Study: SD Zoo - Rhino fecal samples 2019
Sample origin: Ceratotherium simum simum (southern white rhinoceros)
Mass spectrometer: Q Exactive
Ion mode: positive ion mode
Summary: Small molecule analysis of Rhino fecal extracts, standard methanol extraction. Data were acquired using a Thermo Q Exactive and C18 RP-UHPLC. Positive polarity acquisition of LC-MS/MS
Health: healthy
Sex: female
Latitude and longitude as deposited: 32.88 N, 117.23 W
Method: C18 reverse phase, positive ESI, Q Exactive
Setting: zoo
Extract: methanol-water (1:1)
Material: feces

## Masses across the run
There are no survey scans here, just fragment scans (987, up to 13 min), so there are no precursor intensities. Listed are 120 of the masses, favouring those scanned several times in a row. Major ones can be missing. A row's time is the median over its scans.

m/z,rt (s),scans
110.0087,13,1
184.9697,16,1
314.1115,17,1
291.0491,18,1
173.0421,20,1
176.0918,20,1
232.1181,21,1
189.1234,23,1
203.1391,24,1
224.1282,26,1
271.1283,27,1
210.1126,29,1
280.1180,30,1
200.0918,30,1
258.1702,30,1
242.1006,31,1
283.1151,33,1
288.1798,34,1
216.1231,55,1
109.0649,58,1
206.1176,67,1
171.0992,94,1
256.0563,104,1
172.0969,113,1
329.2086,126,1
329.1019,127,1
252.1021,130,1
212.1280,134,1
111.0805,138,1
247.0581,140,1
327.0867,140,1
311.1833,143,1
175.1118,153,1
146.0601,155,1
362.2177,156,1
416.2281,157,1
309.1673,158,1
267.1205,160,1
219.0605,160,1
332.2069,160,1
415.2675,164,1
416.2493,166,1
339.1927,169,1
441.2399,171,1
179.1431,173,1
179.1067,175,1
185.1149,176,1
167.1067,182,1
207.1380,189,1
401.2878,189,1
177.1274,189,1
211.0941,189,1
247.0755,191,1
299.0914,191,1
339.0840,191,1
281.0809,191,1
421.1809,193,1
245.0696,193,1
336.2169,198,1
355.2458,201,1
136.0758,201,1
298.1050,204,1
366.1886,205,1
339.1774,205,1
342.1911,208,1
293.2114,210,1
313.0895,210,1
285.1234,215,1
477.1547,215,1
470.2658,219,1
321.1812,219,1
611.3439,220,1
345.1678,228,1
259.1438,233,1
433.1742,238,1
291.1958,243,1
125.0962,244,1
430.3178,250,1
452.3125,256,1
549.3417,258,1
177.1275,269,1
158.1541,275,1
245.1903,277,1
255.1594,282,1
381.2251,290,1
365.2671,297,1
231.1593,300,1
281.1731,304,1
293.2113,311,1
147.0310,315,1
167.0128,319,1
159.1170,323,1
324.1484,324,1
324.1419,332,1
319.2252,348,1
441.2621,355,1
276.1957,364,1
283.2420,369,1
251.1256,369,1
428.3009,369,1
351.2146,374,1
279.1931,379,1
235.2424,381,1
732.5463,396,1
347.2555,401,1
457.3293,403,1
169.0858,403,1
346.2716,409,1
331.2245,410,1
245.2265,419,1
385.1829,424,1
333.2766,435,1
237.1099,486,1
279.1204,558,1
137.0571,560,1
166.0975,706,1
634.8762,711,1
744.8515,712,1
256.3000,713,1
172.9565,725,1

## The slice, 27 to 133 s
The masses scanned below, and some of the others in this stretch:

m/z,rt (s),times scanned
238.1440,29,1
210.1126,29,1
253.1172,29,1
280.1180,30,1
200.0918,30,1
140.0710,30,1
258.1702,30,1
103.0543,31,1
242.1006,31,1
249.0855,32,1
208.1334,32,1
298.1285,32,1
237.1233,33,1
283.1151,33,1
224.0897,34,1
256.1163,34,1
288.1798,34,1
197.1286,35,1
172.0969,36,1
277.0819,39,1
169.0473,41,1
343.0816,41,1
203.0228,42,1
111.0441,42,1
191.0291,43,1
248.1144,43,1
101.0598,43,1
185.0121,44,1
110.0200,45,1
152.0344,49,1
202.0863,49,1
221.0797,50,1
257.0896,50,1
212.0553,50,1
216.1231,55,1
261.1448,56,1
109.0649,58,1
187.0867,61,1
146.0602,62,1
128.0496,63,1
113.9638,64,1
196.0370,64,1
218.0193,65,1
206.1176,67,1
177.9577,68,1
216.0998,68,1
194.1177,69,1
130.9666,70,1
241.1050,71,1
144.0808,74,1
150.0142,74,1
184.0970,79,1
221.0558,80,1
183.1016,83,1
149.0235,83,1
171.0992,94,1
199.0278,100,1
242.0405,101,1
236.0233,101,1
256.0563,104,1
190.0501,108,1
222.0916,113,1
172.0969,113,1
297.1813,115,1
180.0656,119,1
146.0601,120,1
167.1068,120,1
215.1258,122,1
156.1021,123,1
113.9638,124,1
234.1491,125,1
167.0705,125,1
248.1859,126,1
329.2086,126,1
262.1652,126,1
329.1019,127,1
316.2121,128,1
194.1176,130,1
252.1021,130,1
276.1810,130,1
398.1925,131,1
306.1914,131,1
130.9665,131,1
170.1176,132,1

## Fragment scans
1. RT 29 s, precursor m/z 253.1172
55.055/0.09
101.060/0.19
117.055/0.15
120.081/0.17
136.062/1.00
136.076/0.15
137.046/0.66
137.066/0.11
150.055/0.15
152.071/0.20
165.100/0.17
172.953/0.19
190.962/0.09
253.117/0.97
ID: Low-mass fragments fit 152.071 C8H10NO2+, 136.076 C8H10NO+, 136.062 C5H6N5+, 120.081 C8H10N+, 117.055 C5H9O3+, 101.060 C5H9O2+, 55.055 C4H7+. Commonly read as 136.062 (protonated adenine), 120.081 (phenylalanine immonium), though other structures fit.

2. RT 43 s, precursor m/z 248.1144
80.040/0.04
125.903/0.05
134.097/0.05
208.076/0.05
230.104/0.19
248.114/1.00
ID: Best ion formula, uncertain: C11H14N5O2+. Confidence 0.52.
Structure candidates for C11H15N5O3 [M+H-H2O]+, most likely first:
Galidesivir, N=c1[nH]cnc2c(C3NC(CO)C(O)C3O)c[nH]c12 (11%)
something else (89%)
Peak assignments:
248.114 precursor
230.104 C11H12N5O+ loss of H2O
134.097 C9H12N+

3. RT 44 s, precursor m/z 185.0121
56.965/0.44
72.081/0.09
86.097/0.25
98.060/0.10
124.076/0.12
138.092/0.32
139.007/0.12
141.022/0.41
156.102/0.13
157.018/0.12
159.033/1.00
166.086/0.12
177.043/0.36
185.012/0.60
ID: Reads as calcium adduct ion (CaC6H9O4+). Confidence 0.71.

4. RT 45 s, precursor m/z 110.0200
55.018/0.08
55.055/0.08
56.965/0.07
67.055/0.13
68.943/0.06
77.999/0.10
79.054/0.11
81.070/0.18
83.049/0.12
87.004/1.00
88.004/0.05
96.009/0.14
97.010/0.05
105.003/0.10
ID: Reads as inorganic or metal-containing ion. A better scan would help confirm this. Confidence 0.89.

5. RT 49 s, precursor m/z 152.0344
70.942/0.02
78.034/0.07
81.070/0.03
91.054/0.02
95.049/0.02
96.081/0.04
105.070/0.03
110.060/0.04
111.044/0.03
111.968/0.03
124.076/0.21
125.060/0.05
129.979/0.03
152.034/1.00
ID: Losses from the precursor: C2H2O3 to 78.034. Low-mass fragments fit 78.034 C5H4N+.

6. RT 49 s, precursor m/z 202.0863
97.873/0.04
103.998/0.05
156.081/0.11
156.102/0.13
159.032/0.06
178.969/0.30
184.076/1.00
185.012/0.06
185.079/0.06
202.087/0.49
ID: Losses from the precursor: H2O to 184.076, CH2O2 to 156.081. Candidate ion formulas, none certain: C12H12NO2+ 0.93. Top candidate: [M+H]+ of C12H11NO2. Assuming C12H12NO2+: fragments: 184.076 C12H10NO+, 156.081 C11H10N+.

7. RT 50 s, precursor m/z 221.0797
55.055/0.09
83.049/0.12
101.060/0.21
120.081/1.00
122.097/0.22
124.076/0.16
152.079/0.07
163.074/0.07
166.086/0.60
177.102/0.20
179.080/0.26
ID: Low-mass fragments fit 101.060 C5H9O2+, 83.049 C5H7O+.

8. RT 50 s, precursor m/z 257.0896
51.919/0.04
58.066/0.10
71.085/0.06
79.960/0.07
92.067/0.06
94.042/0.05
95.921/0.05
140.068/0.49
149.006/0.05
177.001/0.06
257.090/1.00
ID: Low-mass fragments fit 58.066 C3H8N+. Candidate ion formulas, none certain: C12H12F3N2O+ 0.28.

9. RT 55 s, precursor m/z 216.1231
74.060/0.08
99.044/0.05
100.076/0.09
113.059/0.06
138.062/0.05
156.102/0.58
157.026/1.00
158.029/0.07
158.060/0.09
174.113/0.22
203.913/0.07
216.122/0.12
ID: Best ion formula, uncertain: C10H18NO4+.

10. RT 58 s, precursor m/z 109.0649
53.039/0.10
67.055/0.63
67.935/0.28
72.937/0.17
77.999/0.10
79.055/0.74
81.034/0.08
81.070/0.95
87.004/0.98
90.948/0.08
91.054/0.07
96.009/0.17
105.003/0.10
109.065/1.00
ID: The ion is C7H9O+. Confidence 1.00.
Peak assignments:
109.065 precursor
91.054 C7H7+ loss of H2O
81.070 C6H9+ loss of CO
81.034 C5H5O+ loss of C2H4
79.055 C6H7+ loss of CH2O
67.055 C5H7+ loss of C2H2O
53.039 C4H5+ loss of C3H4O

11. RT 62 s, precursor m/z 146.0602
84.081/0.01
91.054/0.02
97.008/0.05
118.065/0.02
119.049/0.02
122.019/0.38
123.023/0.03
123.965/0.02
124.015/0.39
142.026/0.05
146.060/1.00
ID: The ion is C9H8NO+.

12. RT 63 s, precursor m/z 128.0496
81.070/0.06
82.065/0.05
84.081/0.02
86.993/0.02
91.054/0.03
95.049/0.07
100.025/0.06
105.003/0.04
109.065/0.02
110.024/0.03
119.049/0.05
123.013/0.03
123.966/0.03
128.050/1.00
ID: The ion is C9H6N+. Another ion of the same compound would help confirm this.

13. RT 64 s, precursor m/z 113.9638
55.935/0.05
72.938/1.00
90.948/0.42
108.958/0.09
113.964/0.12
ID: Reads as iron adduct ion (FeC2H4NO+). Confidence 0.97.

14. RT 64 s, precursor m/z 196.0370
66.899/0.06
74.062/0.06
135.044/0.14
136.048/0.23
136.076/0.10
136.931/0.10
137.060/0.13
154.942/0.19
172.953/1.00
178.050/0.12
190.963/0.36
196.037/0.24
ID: The ion is C10H7NNaO2+. Another ion of the same compound would help confirm this. Much of the strong signal is not assigned to this ion.

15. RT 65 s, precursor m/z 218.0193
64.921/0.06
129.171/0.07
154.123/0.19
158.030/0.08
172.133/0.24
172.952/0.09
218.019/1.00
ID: Unknown.

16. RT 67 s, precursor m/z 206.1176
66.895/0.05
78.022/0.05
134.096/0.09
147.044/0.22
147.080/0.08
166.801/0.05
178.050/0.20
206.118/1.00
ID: C12H16NO2+; most likely C12H15NO2 as [M+H]+. No structure assigned. Confidence 0.72.
Peak assignments:
206.118 precursor
147.080 C10H11O+ loss of C2H5NO
147.044 C9H7O2+ loss of C3H9N
134.096 C9H12N+ loss of C3H4O2

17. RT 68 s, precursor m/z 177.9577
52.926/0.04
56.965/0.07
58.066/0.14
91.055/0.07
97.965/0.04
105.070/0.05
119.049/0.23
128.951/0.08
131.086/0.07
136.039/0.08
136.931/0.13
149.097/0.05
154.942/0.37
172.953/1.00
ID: Reads as inorganic or metal-containing ion. Confidence 0.80.

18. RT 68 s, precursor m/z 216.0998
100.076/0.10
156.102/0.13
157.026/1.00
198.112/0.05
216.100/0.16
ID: Best ion formula, uncertain: C11H15NNaO2+. Confidence 0.67.
Structure candidates for C11H15NO2 [M+Na]+, most likely first:
2-phenyl-2-(trimethylazaniumyl)acetate, C[N+](C)(C)C(C(=O)[O-])c1ccccc1 (12%)
something else (88%)
Peak assignments:
216.100 precursor
157.026 C8H6NaO2+ loss of C3H9N
156.102 C8H14NO2+ loss of C3HNa
100.076 C5H10NO+

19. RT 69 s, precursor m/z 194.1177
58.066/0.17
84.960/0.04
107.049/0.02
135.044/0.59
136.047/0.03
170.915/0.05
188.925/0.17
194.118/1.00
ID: Tentatively (4-carboxyphenyl)methyl-trimethylazanium, C[N+](C)(C)Cc1ccc(C(=O)O)cc1 (C11H16NO2, [M]+). Confidence 0.68.
Structure candidates for C11H16NO2 [M]+, most likely first:
(4-carboxyphenyl)methyl-trimethylazanium, C[N+](C)(C)Cc1ccc(C(=O)O)cc1 (68%)
(3-carboxyphenyl)methyl-trimethylazanium, C[N+](C)(C)Cc1cccc(C(=O)O)c1 (3%)
something else (29%)
Peak assignments:
194.118 precursor
135.044 C8H7O2+ loss of C3H9N
58.066 C3H8N+

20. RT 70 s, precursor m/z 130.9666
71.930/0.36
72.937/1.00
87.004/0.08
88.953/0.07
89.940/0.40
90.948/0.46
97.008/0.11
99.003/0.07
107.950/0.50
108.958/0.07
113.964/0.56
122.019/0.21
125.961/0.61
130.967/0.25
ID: Reads as inorganic or metal-containing ion. Confidence 0.80.

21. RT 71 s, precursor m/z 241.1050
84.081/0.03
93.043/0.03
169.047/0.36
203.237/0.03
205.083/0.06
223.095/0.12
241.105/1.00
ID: Losses from the precursor: H2O to 223.095, 2 H2O to 205.083. Low-mass fragments fit 84.081 C5H10N+. Candidate ion formulas, none certain: C10H18NaO5+ 0.23.

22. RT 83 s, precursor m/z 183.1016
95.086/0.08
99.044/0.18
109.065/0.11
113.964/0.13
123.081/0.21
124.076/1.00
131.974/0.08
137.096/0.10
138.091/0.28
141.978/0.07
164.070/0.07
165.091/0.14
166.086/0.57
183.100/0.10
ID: Best ion formula, uncertain: C10H15O3+. The call may need more than this one scan. Much of the strong signal is not assigned to this ion.

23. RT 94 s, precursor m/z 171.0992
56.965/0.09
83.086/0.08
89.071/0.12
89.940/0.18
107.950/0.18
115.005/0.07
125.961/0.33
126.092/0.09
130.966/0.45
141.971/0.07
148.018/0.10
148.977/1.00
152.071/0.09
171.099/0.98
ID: Low-mass fragments fit 126.092 C7H12NO+.

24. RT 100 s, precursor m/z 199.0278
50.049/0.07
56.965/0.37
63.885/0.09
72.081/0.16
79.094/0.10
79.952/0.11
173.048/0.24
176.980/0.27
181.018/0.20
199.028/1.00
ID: Losses from the precursor: H2O to 181.018.

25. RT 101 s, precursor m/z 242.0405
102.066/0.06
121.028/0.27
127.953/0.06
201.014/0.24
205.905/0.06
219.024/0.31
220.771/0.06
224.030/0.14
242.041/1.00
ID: Losses from the precursor: H2O to 224.030.

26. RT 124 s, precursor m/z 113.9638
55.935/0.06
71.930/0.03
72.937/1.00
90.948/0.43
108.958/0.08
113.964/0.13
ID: Reads as inorganic or metal-containing ion. Confidence 0.80.

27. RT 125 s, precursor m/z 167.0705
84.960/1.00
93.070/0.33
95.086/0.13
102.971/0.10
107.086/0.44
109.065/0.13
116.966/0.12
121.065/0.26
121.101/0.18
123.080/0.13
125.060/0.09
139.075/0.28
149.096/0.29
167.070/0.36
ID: C9H11O3+; most likely C9H10O3 as [M+H]+. No structure assigned. Confidence 0.71.
Peak assignments:
167.070 precursor
139.075 C8H11O2+ loss of CO
125.060 C7H9O2+ loss of C2H2O
123.080 C8H11O+ loss of CO2
121.065 C8H9O+ loss of CH2O2
109.065 C7H9O+ loss of C2H2O2
95.086 C7H11+ loss of C2O3
93.070 C7H9+ loss of C2H2O3

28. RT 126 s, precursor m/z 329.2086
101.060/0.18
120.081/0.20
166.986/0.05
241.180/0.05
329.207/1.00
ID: Best ion formula, uncertain: C16H29N2O5+. A better scan would help confirm this. Confidence 0.63.
Structure candidates for C16H28N2O5 [M+H]+, most likely first:
CC(C)CC(NC(=O)OC(C)(C)C)C(=O)N1CCCC1C(=O)O (14%)
something else (86%)
Peak assignments:
329.207 precursor
241.180 C14H25O3+ loss of C2H4N2O2
120.081 C8H10N+
101.060 C5H9O2+

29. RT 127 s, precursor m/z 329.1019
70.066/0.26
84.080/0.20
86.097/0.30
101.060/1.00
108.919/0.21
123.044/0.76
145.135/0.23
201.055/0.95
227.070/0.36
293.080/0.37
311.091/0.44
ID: Losses from the precursor: H2O to 311.091, 2 H2O to 293.080. Low-mass fragments fit 123.044 C7H7O2+, 101.060 C5H9O2+, 86.097 C5H12N+. Commonly read as 86.097 (leucine or isoleucine immonium), though other structures fit.

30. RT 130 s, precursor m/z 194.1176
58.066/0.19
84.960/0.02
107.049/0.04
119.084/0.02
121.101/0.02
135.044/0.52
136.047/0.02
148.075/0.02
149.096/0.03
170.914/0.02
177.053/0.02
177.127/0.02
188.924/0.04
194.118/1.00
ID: Tentatively (4-carboxyphenyl)methyl-trimethylazanium, C[N+](C)(C)Cc1ccc(C(=O)O)cc1 (C11H16NO2, [M]+). Confidence 0.55.
Structure candidates for C11H16NO2 [M]+, most likely first:
(4-carboxyphenyl)methyl-trimethylazanium, C[N+](C)(C)Cc1ccc(C(=O)O)cc1 (55%)
(3-carboxyphenyl)methyl-trimethylazanium, C[N+](C)(C)Cc1cccc(C(=O)O)c1 (6%)
something else (39%)
Peak assignments:
194.118 precursor
149.096 C10H13O+ loss of CH3NO
135.044 C8H7O2+ loss of C3H9N
107.049 C7H7O+ loss of C4H9NO
58.066 C3H8N+

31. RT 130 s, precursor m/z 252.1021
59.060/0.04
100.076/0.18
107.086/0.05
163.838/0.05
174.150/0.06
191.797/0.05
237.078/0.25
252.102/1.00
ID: Best ion formula, uncertain: C16H14NO2+.

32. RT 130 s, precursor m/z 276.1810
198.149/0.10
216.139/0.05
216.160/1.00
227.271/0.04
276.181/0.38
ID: Best ion formula, uncertain: C13H26NO5+. Confidence 0.89.
Peak assignments:
276.181 precursor
216.160 C11H22NO3+ loss of C2H4O2
198.149 C11H20NO2+ loss of C2H6O3

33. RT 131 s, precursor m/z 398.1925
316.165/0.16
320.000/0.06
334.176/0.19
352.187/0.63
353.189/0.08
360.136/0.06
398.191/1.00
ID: Losses from the precursor: CH2O2 to 352.187, CH2O2 + H2O to 334.176. Candidate ion formulas, none certain: C18H28N3O7+ 0.86. Top candidate: [M+H]+ of C18H27N3O7. Assuming C18H28N3O7+: fragment formulas: 352.187 C17H26N3O5+, 334.176 C17H24N3O4+, 316.165 C17H22N3O3+.

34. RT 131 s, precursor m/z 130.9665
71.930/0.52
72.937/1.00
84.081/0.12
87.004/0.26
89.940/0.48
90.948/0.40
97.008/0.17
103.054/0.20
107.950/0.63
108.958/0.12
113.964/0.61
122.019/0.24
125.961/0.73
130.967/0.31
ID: Reads as iron adduct ion (FeC2H5NO2+). Confidence 0.97.

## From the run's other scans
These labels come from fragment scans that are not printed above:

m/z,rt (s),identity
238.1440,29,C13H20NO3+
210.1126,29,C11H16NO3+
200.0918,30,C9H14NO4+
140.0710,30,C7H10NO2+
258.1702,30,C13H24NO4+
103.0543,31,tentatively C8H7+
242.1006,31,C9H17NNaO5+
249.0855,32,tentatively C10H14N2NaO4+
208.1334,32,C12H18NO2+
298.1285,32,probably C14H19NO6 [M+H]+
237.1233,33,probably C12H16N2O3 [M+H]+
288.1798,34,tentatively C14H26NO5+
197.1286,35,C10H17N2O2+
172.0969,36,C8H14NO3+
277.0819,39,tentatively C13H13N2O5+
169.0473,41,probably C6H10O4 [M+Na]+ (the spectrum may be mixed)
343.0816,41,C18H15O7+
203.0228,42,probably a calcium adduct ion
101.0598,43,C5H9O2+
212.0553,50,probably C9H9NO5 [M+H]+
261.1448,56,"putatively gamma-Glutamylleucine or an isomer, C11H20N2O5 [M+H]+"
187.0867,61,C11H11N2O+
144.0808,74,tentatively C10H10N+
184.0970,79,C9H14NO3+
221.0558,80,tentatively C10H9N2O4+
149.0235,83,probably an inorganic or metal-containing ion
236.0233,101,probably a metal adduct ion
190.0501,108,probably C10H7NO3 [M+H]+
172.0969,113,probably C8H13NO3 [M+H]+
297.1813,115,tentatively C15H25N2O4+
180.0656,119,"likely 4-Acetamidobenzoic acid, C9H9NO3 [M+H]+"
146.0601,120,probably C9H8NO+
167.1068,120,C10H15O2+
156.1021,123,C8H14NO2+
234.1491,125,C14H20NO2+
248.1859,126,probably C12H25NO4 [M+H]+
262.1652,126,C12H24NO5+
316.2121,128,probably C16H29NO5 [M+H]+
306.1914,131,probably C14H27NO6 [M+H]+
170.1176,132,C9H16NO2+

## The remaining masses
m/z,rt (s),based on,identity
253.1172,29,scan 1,no label
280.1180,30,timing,probably [M+H-H2O]+ of the molecule that gives 298.1285 (C14H19NO6)
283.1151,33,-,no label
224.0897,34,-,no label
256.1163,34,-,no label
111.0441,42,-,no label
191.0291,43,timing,probably [M+2Na-H]+ of the molecule that gives 169.0473 (C6H10O4)
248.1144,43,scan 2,tentatively C11H14N5O2+
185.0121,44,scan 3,probably a calcium adduct ion
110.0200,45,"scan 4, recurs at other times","probably an inorganic or metal-containing ion (perhaps background, or a peak's tail)"
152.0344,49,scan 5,no label
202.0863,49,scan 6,no label
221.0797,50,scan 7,no label
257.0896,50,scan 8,no label
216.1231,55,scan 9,tentatively C10H18NO4+
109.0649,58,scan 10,C7H9O+
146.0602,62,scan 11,probably C9H8NO+
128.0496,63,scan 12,probably C9H6N+
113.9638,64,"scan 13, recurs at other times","probably an iron adduct ion (perhaps background, or a peak's tail)"
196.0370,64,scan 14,probably C10H7NNaO2+ (the spectrum may be mixed)
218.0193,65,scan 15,no label
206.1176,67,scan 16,probably C12H15NO2 [M+H]+
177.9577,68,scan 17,probably an inorganic or metal-containing ion
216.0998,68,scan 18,tentatively C11H15NNaO2+
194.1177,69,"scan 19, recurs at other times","tentatively (4-carboxyphenyl)methyl-trimethylazanium, C11H16NO2 [M]+, usually a lab contaminant (perhaps background, or a peak's tail)"
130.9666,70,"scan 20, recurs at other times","probably an inorganic or metal-containing ion (perhaps background, or a peak's tail)"
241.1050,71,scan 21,no label
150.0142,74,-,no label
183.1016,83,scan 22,tentatively C10H15O3+ (the spectrum may be mixed)
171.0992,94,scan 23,no label
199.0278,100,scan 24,no label
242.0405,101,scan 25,no label
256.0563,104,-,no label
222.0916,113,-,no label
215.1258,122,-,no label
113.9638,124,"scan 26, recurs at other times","probably an inorganic or metal-containing ion (perhaps background, or a peak's tail)"
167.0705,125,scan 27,probably C9H10O3 [M+H]+
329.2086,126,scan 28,tentatively C16H29N2O5+
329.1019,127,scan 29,no label
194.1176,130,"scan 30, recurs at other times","tentatively (4-carboxyphenyl)methyl-trimethylazanium, C11H16NO2 [M]+, usually a lab contaminant (perhaps background, or a peak's tail)"
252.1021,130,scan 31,tentatively C16H14NO2+
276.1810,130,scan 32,tentatively C13H26NO5+
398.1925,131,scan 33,no label
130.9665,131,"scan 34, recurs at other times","probably an iron adduct ion (perhaps background, or a peak's tail)"

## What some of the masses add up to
- At 32 s, 2 masses probably come from one molecule, C14H19NO6: 298.1285 [M+H]+ and 280.1180 [M+H-H2O]+.
- At 41 s, 2 masses probably come from one molecule, C6H10O4: 169.0473 [M+Na]+ and 191.0291 [M+2Na-H]+.